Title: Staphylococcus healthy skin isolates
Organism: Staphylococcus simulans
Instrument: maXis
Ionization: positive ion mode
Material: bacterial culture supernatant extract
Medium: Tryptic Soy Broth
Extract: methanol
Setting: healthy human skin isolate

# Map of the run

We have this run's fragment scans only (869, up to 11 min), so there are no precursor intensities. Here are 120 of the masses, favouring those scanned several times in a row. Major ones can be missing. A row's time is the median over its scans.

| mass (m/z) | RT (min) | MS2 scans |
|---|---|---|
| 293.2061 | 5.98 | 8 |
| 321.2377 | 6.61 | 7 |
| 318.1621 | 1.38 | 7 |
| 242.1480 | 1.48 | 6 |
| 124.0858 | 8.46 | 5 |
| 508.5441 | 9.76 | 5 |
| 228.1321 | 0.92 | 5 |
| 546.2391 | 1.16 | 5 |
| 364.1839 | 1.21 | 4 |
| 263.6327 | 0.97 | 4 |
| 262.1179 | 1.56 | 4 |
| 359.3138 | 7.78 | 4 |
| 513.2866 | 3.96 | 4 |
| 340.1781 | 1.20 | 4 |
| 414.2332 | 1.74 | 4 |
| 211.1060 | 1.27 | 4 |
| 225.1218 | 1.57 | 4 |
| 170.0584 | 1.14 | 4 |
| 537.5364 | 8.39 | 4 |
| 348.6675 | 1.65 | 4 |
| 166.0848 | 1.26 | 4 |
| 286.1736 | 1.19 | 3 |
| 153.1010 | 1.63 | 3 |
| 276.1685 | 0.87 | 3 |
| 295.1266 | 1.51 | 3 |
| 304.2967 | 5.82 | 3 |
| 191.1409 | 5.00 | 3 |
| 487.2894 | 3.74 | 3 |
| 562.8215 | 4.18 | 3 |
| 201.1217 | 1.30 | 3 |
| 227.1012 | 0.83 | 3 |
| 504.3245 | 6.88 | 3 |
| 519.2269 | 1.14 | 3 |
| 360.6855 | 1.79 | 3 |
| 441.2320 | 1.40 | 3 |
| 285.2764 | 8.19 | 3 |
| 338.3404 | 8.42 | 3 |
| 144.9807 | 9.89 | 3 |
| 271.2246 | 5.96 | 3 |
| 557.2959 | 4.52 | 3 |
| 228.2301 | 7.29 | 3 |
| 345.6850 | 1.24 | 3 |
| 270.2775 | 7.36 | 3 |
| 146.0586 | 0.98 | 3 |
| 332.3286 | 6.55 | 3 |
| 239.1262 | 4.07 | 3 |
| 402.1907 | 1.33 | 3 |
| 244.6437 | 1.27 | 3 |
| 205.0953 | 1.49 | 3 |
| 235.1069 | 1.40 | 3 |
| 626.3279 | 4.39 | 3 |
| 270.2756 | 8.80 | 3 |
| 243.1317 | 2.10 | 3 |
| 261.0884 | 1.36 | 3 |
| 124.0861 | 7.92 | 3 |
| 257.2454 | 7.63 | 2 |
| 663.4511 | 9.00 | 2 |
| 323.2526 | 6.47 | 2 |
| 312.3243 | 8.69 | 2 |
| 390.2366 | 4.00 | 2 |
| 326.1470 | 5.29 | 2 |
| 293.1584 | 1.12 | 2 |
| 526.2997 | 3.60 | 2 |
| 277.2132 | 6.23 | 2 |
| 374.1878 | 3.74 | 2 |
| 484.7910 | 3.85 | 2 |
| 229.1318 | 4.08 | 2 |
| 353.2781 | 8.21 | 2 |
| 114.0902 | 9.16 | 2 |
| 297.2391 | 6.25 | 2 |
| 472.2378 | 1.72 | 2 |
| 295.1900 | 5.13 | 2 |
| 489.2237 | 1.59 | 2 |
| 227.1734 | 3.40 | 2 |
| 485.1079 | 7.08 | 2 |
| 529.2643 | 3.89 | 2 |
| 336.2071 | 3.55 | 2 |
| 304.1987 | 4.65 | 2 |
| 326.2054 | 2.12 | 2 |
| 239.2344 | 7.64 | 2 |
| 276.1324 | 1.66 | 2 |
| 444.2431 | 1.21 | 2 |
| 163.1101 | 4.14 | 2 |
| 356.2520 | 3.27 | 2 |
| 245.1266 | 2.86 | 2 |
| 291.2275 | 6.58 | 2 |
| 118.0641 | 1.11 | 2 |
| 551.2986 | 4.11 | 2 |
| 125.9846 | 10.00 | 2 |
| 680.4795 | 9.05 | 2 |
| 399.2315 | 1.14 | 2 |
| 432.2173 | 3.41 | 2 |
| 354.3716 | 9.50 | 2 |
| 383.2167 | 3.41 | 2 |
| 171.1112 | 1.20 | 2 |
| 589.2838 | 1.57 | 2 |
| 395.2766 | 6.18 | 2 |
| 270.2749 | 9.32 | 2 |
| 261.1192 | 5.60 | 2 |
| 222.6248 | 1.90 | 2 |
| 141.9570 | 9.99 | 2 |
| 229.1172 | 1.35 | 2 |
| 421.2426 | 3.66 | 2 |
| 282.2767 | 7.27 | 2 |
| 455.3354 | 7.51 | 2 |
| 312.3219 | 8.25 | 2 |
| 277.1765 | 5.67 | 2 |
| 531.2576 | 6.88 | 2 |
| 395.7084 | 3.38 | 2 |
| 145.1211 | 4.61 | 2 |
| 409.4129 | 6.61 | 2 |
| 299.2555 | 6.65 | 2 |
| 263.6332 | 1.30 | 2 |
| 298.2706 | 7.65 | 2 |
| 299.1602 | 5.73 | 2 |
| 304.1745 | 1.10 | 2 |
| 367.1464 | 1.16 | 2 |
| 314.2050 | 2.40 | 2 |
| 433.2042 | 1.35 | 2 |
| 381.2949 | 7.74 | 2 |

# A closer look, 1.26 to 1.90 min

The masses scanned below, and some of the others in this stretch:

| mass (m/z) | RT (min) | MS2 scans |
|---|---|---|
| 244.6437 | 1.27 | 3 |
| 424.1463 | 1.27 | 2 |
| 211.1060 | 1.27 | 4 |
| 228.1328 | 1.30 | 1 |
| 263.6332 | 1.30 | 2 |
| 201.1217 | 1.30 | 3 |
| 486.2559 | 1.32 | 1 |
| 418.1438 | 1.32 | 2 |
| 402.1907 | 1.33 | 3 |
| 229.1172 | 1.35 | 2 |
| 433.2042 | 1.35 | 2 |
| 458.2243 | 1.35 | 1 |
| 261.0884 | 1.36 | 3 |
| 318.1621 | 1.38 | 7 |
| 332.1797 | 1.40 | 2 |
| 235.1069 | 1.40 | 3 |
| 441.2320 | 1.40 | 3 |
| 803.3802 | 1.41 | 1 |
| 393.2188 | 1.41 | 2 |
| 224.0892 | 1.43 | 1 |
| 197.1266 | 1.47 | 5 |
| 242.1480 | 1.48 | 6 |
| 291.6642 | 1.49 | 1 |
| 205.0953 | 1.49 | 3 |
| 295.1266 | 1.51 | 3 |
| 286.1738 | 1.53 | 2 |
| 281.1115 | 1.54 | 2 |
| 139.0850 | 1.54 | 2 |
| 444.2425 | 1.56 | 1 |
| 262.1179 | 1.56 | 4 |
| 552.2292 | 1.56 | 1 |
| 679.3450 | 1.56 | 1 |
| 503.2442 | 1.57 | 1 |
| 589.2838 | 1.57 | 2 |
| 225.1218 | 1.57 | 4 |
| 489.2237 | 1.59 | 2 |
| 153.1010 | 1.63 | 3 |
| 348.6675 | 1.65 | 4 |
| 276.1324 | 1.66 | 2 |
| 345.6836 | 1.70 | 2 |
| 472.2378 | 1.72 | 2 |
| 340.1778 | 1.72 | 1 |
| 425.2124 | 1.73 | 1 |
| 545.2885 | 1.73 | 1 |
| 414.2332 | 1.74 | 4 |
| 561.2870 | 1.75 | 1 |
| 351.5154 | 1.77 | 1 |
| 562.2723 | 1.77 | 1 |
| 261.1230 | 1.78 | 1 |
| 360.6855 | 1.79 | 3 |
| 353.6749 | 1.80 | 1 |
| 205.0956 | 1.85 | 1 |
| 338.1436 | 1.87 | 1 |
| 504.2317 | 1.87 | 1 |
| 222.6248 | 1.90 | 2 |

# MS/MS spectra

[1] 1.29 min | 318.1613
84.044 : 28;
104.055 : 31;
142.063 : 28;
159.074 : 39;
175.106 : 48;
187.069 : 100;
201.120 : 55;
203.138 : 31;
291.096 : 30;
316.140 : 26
Tentative composition C13H24N3O6+. This scan alone may not settle the call.

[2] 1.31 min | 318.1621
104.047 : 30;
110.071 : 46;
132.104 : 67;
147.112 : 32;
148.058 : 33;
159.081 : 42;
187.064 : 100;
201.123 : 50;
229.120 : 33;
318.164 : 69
No annotation.

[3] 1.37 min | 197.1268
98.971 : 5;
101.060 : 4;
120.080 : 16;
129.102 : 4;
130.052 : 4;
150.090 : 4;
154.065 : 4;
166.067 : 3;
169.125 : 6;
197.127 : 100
Tentative composition C10H17N2O2+. This scan alone may not settle the call.
Peak assignments:
  m/z 197.127 C10H17N2O2+ precursor
  m/z 150.090 C9H12NO+ (loss of CH5NO)
  m/z 129.102 C6H13N2O+ (loss of C4H4O)
  m/z 120.080 C8H10N+ (loss of C2H7NO2)
  m/z 101.060 C5H9O2+ (loss of C5H8N2)

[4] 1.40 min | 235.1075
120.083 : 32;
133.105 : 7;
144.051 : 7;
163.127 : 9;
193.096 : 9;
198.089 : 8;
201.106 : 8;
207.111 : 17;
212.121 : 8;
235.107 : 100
Tentative composition C12H15N2O3+. This scan alone may not settle the call.

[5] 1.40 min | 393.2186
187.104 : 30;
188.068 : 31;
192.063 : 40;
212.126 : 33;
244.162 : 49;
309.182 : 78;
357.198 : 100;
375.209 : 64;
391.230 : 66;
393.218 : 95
Tentative composition C17H33N2O8+. This scan alone may not settle the call.
Peak assignments:
  m/z 393.218 C17H33N2O8+ precursor
  m/z 375.209 C17H31N2O7+ (loss of H2O)
  m/z 357.198 C17H29N2O6+ (loss of 2 H2O)
  m/z 309.182 C16H25N2O4+
  m/z 212.126 C11H18NO3+
  m/z 192.063 C10H10NO3+

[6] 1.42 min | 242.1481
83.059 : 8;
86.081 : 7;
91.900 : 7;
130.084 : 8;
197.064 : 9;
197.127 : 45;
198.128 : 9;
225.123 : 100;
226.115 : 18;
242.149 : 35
Tentative composition C11H20N3O3+. This scan alone may not settle the call.
Peak assignments:
  m/z 242.149 C11H20N3O3+ precursor
  m/z 225.123 C11H17N2O3+ (loss of NH3)
  m/z 197.127 C10H17N2O2+ (loss of CH3NO)
  m/z 83.059 C4H7N2+

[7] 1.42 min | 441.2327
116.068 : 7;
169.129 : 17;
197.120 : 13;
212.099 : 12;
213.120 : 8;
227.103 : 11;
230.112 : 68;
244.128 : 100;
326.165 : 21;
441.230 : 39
Tentative composition C20H33N4O7+. This spectrum alone may not be enough to confirm it.
Peak assignments:
  m/z 441.230 C20H33N4O7+ precursor
  m/z 244.128 C10H18N3O4+
  m/z 230.112 C9H16N3O4+
  m/z 227.103 C10H15N2O4+
  m/z 213.120 C5H17N4O5+

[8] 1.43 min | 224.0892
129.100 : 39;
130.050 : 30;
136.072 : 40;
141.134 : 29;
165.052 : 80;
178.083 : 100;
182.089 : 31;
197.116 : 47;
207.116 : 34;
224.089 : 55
Losses from the precursor: CH2O2 to 178.083.

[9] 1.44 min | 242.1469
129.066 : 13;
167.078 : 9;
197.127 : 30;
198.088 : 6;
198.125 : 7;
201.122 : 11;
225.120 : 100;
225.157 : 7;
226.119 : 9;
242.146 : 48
Tentative composition C11H20N3O3+. This scan alone may not settle the call.

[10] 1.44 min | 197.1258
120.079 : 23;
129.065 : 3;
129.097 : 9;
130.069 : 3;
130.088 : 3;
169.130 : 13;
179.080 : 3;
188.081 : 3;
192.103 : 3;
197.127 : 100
Tentative composition C10H17N2O2+. This scan alone may not settle the call.

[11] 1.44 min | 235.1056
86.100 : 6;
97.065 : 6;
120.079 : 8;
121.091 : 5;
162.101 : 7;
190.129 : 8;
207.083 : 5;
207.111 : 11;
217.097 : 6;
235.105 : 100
Tentative composition C12H15N2O3+. This scan alone may not settle the call.

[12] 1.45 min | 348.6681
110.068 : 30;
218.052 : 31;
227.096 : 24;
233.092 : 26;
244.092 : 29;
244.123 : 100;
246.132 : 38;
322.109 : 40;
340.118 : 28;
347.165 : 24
Unassigned.

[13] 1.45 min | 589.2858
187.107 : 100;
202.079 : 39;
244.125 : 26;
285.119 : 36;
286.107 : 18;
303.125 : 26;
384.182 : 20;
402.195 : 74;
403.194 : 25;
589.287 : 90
C24H41N6O11+; most likely C24H40N6O11 as [M+H]+. No structure assigned. This scan alone may not settle the call.
Peak assignments:
  m/z 589.287 C24H41N6O11+ precursor
  m/z 244.125 C5H18N5O6+
  m/z 187.107 C8H15N2O3+

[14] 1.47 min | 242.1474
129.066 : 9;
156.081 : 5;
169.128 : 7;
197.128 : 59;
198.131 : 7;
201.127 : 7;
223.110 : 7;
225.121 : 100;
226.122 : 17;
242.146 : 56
Tentatively CC(C)CC1NC(=O)C(CCC(N)=O)NC1=O or a related isomer (C11H19N3O3, [M+H]+). Likely class: Carboxylic acids and derivatives.
Peak assignments:
  m/z 225.121 C11H17N2O3+ (loss of NH3)
  m/z 197.128 C10H17N2O2+ (loss of CH3NO)
  m/z 129.066 C5H9N2O2+

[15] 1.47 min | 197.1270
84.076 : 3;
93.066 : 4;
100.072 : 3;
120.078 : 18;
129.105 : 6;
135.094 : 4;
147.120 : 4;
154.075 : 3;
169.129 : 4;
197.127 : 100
Composition C10H17N2O2+; not identified further. This scan alone may not settle the call.

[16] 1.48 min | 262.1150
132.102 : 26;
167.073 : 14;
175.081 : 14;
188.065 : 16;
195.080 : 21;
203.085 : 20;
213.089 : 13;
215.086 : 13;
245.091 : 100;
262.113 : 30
Tentative composition C13H16N3O3+. This scan alone may not settle the call.
Peak assignments:
  m/z 245.091 C13H13N2O3+ (loss of NH3)

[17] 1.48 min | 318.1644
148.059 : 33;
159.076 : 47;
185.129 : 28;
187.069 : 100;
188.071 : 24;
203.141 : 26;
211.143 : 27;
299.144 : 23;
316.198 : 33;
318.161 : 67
Not annotated.

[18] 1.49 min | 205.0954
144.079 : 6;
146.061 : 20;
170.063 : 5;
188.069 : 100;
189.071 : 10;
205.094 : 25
[M+H]+ of C11H12N2O2, probably Tryptophan, NC(Cc1c[nH]c2ccccc12)C(=O)O. Likely class: Indoles and derivatives.
Peak assignments:
  m/z 188.069 C11H10NO2+ (loss of NH3)
  m/z 146.061 C9H8NO+ (loss of C2H5NO)
  m/z 144.079 C10H10N+ (loss of CH3NO2)
Possible structures for C11H12N2O2 [M+H]+ (probability):
  Tryptophan, NC(Cc1c[nH]c2ccccc12)C(=O)O: 0.83
  something else: 0.17

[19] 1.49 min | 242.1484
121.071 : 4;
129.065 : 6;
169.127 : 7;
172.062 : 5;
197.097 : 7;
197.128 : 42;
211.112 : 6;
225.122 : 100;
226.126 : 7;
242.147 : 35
Tentative composition C11H20N3O3+. This scan alone may not settle the call.
Peak assignments:
  m/z 242.147 C11H20N3O3+ precursor
  m/z 225.122 C11H17N2O3+ (loss of NH3)
  m/z 197.128 C10H17N2O2+ (loss of CH3NO)
  m/z 129.065 C5H9N2O2+

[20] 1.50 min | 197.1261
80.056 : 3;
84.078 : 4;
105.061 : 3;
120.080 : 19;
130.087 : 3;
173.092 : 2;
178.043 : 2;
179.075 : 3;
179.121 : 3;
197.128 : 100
Tentative composition C10H17N2O2+. This scan alone may not settle the call.

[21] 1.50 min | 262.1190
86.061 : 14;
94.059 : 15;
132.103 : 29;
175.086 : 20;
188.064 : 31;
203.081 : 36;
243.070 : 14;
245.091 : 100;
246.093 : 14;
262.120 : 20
C13H16N3O3+; most likely C13H15N3O3 as [M+H]+. No structure assigned. This scan alone may not settle the call.
Peak assignments:
  m/z 262.120 C13H16N3O3+ precursor
  m/z 245.091 C13H13N2O3+ (loss of NH3)
  m/z 203.081 C11H11N2O2+ (loss of C2H5NO)
  m/z 175.086 C10H11N2O+ (loss of C3H5NO2)
  m/z 86.061 C4H8NO+

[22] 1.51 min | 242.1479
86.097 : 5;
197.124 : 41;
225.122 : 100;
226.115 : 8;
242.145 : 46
Tentatively CC(C)CC1NC(=O)C(CCC(N)=O)NC1=O or a related isomer (C11H19N3O3, [M+H]+). Likely class: Carboxylic acids and derivatives.
Peak assignments:
  m/z 225.122 C11H17N2O3+ (loss of NH3)
  m/z 86.097 C5H12N+

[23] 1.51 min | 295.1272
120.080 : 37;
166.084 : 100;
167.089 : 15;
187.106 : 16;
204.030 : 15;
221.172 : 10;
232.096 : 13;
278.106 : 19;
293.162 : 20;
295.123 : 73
Losses from the precursor: C5H7NO3 to 166.084. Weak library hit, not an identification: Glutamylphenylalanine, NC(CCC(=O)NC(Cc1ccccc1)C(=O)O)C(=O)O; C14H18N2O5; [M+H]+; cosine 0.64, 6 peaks.

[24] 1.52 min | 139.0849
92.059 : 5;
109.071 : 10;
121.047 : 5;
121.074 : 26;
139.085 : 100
Composition C7H11N2O+; not identified further. This scan alone may not settle the call.

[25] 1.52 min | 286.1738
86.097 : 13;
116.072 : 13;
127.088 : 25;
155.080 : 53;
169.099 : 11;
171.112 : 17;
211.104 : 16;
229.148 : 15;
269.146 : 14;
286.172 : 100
C13H24N3O4+; most likely C13H23N3O4 as [M+H]+. No structure assigned. This scan alone may not settle the call.
Peak assignments:
  m/z 286.172 C13H24N3O4+ precursor
  m/z 269.146 C13H21N2O4+ (loss of NH3)
  m/z 171.112 C8H15N2O2+
  m/z 169.099 C8H13N2O2+
  m/z 155.080 C7H11N2O2+
  m/z 127.088 C6H11N2O+
  m/z 116.072 C5H10NO2+
  m/z 86.097 C5H12N+
Possible structures for C13H23N3O4 [M+H]+ (probability):
  CC(C)CC(N)C(=O)NCC(=O)N1CCCC1C(=O)O: 0.15
  Ile-Gly-Pro, CCC(C)C(N)C(=O)NCC(=O)N1CCCC1C(=O)O: 0.11
  Gly-Pro-Leu, CC(C)CC(NC(=O)C1CCCN1C(=O)CN)C(=O)O: 0.03
  Gly-Pro-Ile, CCC(C)C(NC(=O)C1CCCN1C(=O)CN)C(=O)O: 0.03
  Gly-Leu-Pro, CC(C)CC(NC(=O)CN)C(=O)N1CCCC1C(=O)O: 0.03
  something else: 0.65

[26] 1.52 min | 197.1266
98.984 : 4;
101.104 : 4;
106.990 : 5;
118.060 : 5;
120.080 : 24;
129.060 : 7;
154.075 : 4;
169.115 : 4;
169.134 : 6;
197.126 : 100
Composition C10H17N2O2+; not identified further. This scan alone may not settle the call.

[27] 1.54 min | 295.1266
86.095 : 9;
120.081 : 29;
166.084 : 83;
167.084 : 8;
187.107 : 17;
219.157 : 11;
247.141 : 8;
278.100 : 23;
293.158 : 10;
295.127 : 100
Tentatively Glutamylphenylalanine, NC(CCC(=O)NC(Cc1ccccc1)C(=O)O)C(=O)O (C14H18N2O5, [M+H]+). Likely class: Carboxylic acids and derivatives.
Peak assignments:
  m/z 295.127 C14H19N2O5+ precursor
  m/z 278.100 C14H16NO5+ (loss of NH3)
  m/z 187.107 C8H15N2O3+
  m/z 167.084 C13H11+
  m/z 166.084 C9H12NO2+
  m/z 120.081 C8H10N+
  m/z 86.095 C5H12N+
Possible structures for C14H18N2O5 [M+H]+ (probability):
  Glutamylphenylalanine, NC(CCC(=O)NC(Cc1ccccc1)C(=O)O)C(=O)O: 0.58
  something else: 0.42

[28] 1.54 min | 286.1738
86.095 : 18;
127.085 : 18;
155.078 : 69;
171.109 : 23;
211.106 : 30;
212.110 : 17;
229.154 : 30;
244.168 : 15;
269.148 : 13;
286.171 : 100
Losses from the precursor: NH3 to 269.148. Low-mass fragments fit 86.095 C5H12N+. Commonly read as 86.095 (leucine or isoleucine immonium), though other structures fit.

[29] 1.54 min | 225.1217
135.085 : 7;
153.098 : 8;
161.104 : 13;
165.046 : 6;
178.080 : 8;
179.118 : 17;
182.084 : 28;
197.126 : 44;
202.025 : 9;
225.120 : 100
Tentative composition C11H17N2O3+. This scan alone may not settle the call.

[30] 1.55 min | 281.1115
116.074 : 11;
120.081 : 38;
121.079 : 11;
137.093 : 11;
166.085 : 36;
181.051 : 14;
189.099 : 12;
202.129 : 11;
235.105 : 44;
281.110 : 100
Tentatively Asp-Phe, NC(CC(=O)O)C(=O)NC(Cc1ccccc1)C(=O)O or a related isomer (C13H16N2O5, [M+H]+).

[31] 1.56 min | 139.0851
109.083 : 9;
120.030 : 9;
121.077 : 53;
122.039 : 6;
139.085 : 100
C7H11N2O+; most likely C7H10N2O as [M+H]+. No structure assigned. This scan alone may not settle the call.
Peak assignments:
  m/z 139.085 C7H11N2O+ precursor
  m/z 121.077 C7H9N2+ (loss of H2O)

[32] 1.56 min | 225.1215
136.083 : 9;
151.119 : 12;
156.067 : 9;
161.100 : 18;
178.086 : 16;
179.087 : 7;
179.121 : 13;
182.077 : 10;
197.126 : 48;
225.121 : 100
Tentative composition C11H17N2O3+. This scan alone may not settle the call.

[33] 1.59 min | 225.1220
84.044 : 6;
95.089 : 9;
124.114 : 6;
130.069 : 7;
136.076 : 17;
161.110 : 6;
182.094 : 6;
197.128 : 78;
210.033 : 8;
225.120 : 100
Losses from the precursor: CO to 197.128. Low-mass fragments fit 124.114 C8H14N+. Tentative formulas, best first: C11H17N2O3+, score 0.11.

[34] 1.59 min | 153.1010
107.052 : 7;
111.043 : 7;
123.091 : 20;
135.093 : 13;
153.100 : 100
Tentative composition C8H13N2O+.
Peak assignments:
  m/z 153.100 C8H13N2O+ precursor
  m/z 135.093 C8H11N2+ (loss of H2O)
  m/z 123.091 C7H11N2+ (loss of CH2O)

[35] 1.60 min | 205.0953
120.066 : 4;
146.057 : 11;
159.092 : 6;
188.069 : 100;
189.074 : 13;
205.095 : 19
[M+H]+ of C11H12N2O2, probably Tryptophan, NC(Cc1c[nH]c2ccccc12)C(=O)O. Likely class: Indoles and derivatives.
Peak assignments:
  m/z 205.095 C11H13N2O2+ precursor
  m/z 188.069 C11H10NO2+ (loss of NH3)
  m/z 159.092 C10H11N2+ tryptophan immonium
Possible structures for C11H12N2O2 [M+H]+ (probability):
  Tryptophan, NC(Cc1c[nH]c2ccccc12)C(=O)O: 0.77
  something else: 0.23

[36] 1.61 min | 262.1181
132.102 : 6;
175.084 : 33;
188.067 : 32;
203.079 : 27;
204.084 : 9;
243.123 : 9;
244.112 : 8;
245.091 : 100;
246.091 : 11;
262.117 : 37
C13H16N3O3+; most likely C13H15N3O3 as [M+H]+. No structure assigned. This scan alone may not settle the call.
Peak assignments:
  m/z 262.117 C13H16N3O3+ precursor
  m/z 245.091 C13H13N2O3+ (loss of NH3)
  m/z 203.079 C11H11N2O2+ (loss of C2H5NO)

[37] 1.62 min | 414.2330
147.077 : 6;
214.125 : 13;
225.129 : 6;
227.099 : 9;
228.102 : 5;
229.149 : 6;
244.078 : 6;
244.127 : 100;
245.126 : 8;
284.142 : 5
C18H32N5O6+; most likely C18H31N5O6 as [M+H]+. No structure assigned. This scan alone may not settle the call.
Peak assignments:
  m/z 284.142 C16H18N3O2+
  m/z 245.126 C9H17N4O4+
  m/z 227.099 C5H15N4O6+
  m/z 147.077 C5H11N2O3+
Possible structures for C18H31N5O6 [M+H]+ (probability):
  CCC(C)C(NC(=O)CN)C(=O)N1CCCC1C(=O)NC(CCC(N)=O)C(=O)O (in silico): 0.09
  CC(C)CC(NC(=O)CN)C(=O)N1CCCC1C(=O)NC(CCC(N)=O)C(=O)O (in silico): 0.04
  something else: 0.87

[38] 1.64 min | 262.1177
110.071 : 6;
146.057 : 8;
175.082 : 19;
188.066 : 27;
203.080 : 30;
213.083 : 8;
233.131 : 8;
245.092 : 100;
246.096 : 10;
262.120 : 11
C13H16N3O3+; most likely C13H15N3O3 as [M+H]+. No structure assigned.
Peak assignments:
  m/z 262.120 C13H16N3O3+ precursor
  m/z 245.092 C13H13N2O3+ (loss of NH3)
  m/z 203.080 C11H11N2O2+ (loss of C2H5NO)
  m/z 146.057 C4H8N3O3+
  m/z 110.071 C5H8N3+

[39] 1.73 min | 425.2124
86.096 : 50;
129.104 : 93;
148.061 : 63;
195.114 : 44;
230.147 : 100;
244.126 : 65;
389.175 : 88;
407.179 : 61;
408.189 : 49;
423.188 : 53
Losses from the precursor: NH3 to 408.189. Low-mass fragments fit 129.104 C6H13N2O+, 86.096 C5H12N+. Commonly read as 86.096 (leucine or isoleucine immonium), though other structures fit.

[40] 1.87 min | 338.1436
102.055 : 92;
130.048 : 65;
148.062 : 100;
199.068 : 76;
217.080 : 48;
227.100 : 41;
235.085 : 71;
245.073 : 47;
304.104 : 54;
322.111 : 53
Low-mass fragments fit 102.055 C4H8NO2+.

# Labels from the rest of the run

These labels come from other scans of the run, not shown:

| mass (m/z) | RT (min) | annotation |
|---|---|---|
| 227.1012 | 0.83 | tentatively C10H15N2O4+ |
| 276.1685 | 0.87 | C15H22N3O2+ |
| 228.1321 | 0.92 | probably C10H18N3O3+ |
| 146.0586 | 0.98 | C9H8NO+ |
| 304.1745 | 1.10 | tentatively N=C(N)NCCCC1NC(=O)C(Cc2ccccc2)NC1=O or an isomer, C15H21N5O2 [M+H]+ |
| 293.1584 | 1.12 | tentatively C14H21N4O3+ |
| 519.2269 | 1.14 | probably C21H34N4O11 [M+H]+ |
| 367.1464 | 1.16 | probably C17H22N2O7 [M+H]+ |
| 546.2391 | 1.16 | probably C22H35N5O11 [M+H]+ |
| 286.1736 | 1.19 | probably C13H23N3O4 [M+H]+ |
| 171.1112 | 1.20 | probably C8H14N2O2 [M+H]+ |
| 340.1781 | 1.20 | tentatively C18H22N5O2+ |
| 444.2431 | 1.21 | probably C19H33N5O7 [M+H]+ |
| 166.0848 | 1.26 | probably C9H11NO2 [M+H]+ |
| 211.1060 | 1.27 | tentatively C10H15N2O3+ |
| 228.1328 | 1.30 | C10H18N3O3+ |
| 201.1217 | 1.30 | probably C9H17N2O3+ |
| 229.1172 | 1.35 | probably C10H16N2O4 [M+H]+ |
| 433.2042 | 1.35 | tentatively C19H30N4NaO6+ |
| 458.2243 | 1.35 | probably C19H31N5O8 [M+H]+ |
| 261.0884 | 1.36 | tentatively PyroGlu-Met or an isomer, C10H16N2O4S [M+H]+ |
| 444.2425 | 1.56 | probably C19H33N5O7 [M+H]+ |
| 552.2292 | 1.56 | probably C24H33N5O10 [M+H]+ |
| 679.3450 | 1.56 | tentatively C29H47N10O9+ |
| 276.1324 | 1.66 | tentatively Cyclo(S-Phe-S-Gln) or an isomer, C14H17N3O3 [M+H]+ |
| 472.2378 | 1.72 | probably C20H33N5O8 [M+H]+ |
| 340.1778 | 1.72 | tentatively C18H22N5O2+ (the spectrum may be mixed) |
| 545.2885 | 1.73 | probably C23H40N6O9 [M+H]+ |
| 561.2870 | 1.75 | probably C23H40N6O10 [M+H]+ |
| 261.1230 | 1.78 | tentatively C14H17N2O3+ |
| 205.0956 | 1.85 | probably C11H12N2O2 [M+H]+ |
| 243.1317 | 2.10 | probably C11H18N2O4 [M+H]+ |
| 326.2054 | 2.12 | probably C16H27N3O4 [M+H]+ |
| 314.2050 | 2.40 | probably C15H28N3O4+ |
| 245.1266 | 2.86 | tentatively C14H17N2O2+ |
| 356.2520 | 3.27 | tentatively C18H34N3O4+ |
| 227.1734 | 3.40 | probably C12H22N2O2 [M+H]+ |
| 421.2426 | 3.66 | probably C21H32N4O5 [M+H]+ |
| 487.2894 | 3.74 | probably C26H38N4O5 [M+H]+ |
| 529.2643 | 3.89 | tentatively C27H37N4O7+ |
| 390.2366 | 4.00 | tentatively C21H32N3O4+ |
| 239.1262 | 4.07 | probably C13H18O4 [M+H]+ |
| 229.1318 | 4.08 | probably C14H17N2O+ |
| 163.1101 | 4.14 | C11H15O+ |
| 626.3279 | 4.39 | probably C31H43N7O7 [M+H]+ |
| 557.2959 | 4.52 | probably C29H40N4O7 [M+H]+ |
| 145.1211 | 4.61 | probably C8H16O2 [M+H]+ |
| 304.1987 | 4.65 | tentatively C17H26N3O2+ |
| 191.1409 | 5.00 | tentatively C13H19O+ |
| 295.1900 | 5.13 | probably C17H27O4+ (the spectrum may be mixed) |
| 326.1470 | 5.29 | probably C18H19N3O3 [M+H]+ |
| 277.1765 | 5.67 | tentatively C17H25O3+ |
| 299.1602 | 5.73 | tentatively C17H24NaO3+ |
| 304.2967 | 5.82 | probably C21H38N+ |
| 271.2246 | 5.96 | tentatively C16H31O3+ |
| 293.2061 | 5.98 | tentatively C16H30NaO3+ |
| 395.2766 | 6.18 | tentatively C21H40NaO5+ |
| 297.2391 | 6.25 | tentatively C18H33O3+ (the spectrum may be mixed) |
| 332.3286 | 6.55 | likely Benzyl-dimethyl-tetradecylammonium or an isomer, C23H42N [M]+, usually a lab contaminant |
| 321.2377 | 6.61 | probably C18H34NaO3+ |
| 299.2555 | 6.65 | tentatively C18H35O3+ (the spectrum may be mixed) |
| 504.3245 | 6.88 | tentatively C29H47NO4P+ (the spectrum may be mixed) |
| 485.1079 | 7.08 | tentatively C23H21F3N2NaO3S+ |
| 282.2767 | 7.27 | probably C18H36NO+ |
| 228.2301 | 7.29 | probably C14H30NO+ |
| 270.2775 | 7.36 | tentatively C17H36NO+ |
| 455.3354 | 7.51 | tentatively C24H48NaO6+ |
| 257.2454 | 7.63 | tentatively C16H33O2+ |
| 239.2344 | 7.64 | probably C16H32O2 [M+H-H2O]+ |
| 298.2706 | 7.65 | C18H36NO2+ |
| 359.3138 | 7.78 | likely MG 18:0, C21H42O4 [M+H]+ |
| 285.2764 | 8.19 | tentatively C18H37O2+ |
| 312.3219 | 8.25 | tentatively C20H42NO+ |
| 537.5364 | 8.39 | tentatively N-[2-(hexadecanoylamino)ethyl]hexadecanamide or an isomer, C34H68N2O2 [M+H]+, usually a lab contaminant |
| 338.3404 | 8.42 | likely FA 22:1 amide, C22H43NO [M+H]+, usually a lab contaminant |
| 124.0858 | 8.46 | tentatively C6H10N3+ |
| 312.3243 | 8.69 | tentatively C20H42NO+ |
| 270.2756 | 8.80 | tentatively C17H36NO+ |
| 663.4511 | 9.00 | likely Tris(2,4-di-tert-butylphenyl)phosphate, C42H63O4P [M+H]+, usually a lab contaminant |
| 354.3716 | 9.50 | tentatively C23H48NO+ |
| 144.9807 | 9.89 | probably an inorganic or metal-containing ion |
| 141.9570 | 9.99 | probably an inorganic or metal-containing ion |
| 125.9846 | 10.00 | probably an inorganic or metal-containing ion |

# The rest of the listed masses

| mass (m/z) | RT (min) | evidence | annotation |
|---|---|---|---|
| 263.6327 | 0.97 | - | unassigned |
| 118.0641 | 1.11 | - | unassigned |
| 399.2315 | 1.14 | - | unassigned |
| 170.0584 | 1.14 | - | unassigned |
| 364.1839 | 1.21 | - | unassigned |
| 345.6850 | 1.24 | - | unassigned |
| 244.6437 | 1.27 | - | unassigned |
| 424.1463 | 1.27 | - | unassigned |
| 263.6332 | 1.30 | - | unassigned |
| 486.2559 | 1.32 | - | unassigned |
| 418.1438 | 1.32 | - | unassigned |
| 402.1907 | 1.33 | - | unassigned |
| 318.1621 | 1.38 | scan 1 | tentatively C13H24N3O6+ |
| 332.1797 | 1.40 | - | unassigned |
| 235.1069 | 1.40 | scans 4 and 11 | tentatively C12H15N2O3+ |
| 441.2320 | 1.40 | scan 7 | tentatively C20H33N4O7+ |
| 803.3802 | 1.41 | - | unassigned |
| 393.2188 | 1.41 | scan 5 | tentatively C17H33N2O8+ |
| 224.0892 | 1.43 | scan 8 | unassigned |
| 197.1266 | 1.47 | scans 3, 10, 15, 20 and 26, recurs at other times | tentatively C10H17N2O2+ (perhaps background, or a peak's tail) |
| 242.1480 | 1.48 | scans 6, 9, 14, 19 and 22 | tentatively CC(C)CC1NC(=O)C(CCC(N)=O)NC1=O or an isomer, C11H19N3O3 [M+H]+ |
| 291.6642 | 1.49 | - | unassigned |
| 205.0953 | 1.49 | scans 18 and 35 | likely Tryptophan, C11H12N2O2 [M+H]+ |
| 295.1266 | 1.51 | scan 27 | tentatively Glutamylphenylalanine, C14H18N2O5 [M+H]+ |
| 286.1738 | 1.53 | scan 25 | probably C13H23N3O4 [M+H]+ |
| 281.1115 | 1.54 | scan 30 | tentatively Asp-Phe or an isomer, C13H16N2O5 [M+H]+ |
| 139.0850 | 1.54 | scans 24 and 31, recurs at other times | probably C7H10N2O [M+H]+ (perhaps background, or a peak's tail) |
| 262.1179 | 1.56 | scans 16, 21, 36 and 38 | probably C13H15N3O3 [M+H]+ |
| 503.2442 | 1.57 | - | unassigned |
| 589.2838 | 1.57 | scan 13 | probably C24H40N6O11 [M+H]+ |
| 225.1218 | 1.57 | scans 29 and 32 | tentatively C11H17N2O3+ |
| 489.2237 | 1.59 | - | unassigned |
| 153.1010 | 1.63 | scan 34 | tentatively C8H13N2O+ |
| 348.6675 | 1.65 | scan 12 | unassigned |
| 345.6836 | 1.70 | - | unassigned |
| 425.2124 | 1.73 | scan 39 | unassigned |
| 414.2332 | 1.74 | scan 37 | probably C18H31N5O6 [M+H]+ |
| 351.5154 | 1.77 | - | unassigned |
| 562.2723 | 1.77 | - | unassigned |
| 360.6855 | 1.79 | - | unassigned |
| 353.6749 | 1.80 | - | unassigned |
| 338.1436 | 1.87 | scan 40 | unassigned |
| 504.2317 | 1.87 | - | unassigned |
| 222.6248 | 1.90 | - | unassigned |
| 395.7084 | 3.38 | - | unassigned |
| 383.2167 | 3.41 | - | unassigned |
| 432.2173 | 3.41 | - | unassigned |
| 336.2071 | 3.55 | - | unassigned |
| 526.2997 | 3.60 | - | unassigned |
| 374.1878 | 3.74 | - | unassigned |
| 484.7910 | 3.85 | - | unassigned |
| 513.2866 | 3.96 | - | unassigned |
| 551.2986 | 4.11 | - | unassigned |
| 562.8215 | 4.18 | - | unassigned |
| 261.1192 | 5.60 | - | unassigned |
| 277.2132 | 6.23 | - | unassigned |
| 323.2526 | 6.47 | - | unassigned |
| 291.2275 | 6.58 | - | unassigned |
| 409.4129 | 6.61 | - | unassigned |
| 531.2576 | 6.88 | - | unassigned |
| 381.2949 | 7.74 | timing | probably [M+Na]+ of the molecule that gives 359.3138 (likely MG 18:0) |
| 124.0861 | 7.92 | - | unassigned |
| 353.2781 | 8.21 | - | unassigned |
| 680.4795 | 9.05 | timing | probably [M+NH4]+ of the molecule that gives 663.4511 (likely Tris(2,4-di-tert-butylphenyl)phosphate), usually a lab contaminant |
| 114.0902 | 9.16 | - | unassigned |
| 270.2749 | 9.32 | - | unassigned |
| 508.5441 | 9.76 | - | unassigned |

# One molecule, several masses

- At 7.78 min, 2 masses probably come from one molecule, likely MG 18:0 (C21H42O4): 359.3138 [M+H]+ and 381.2949 [M+Na]+.
- At 9.00 min, 2 masses probably come from one molecule, likely Tris(2,4-di-tert-butylphenyl)phosphate (C42H63O4P), usually a lab contaminant: 663.4511 [M+H]+ and 680.4795 [M+NH4]+.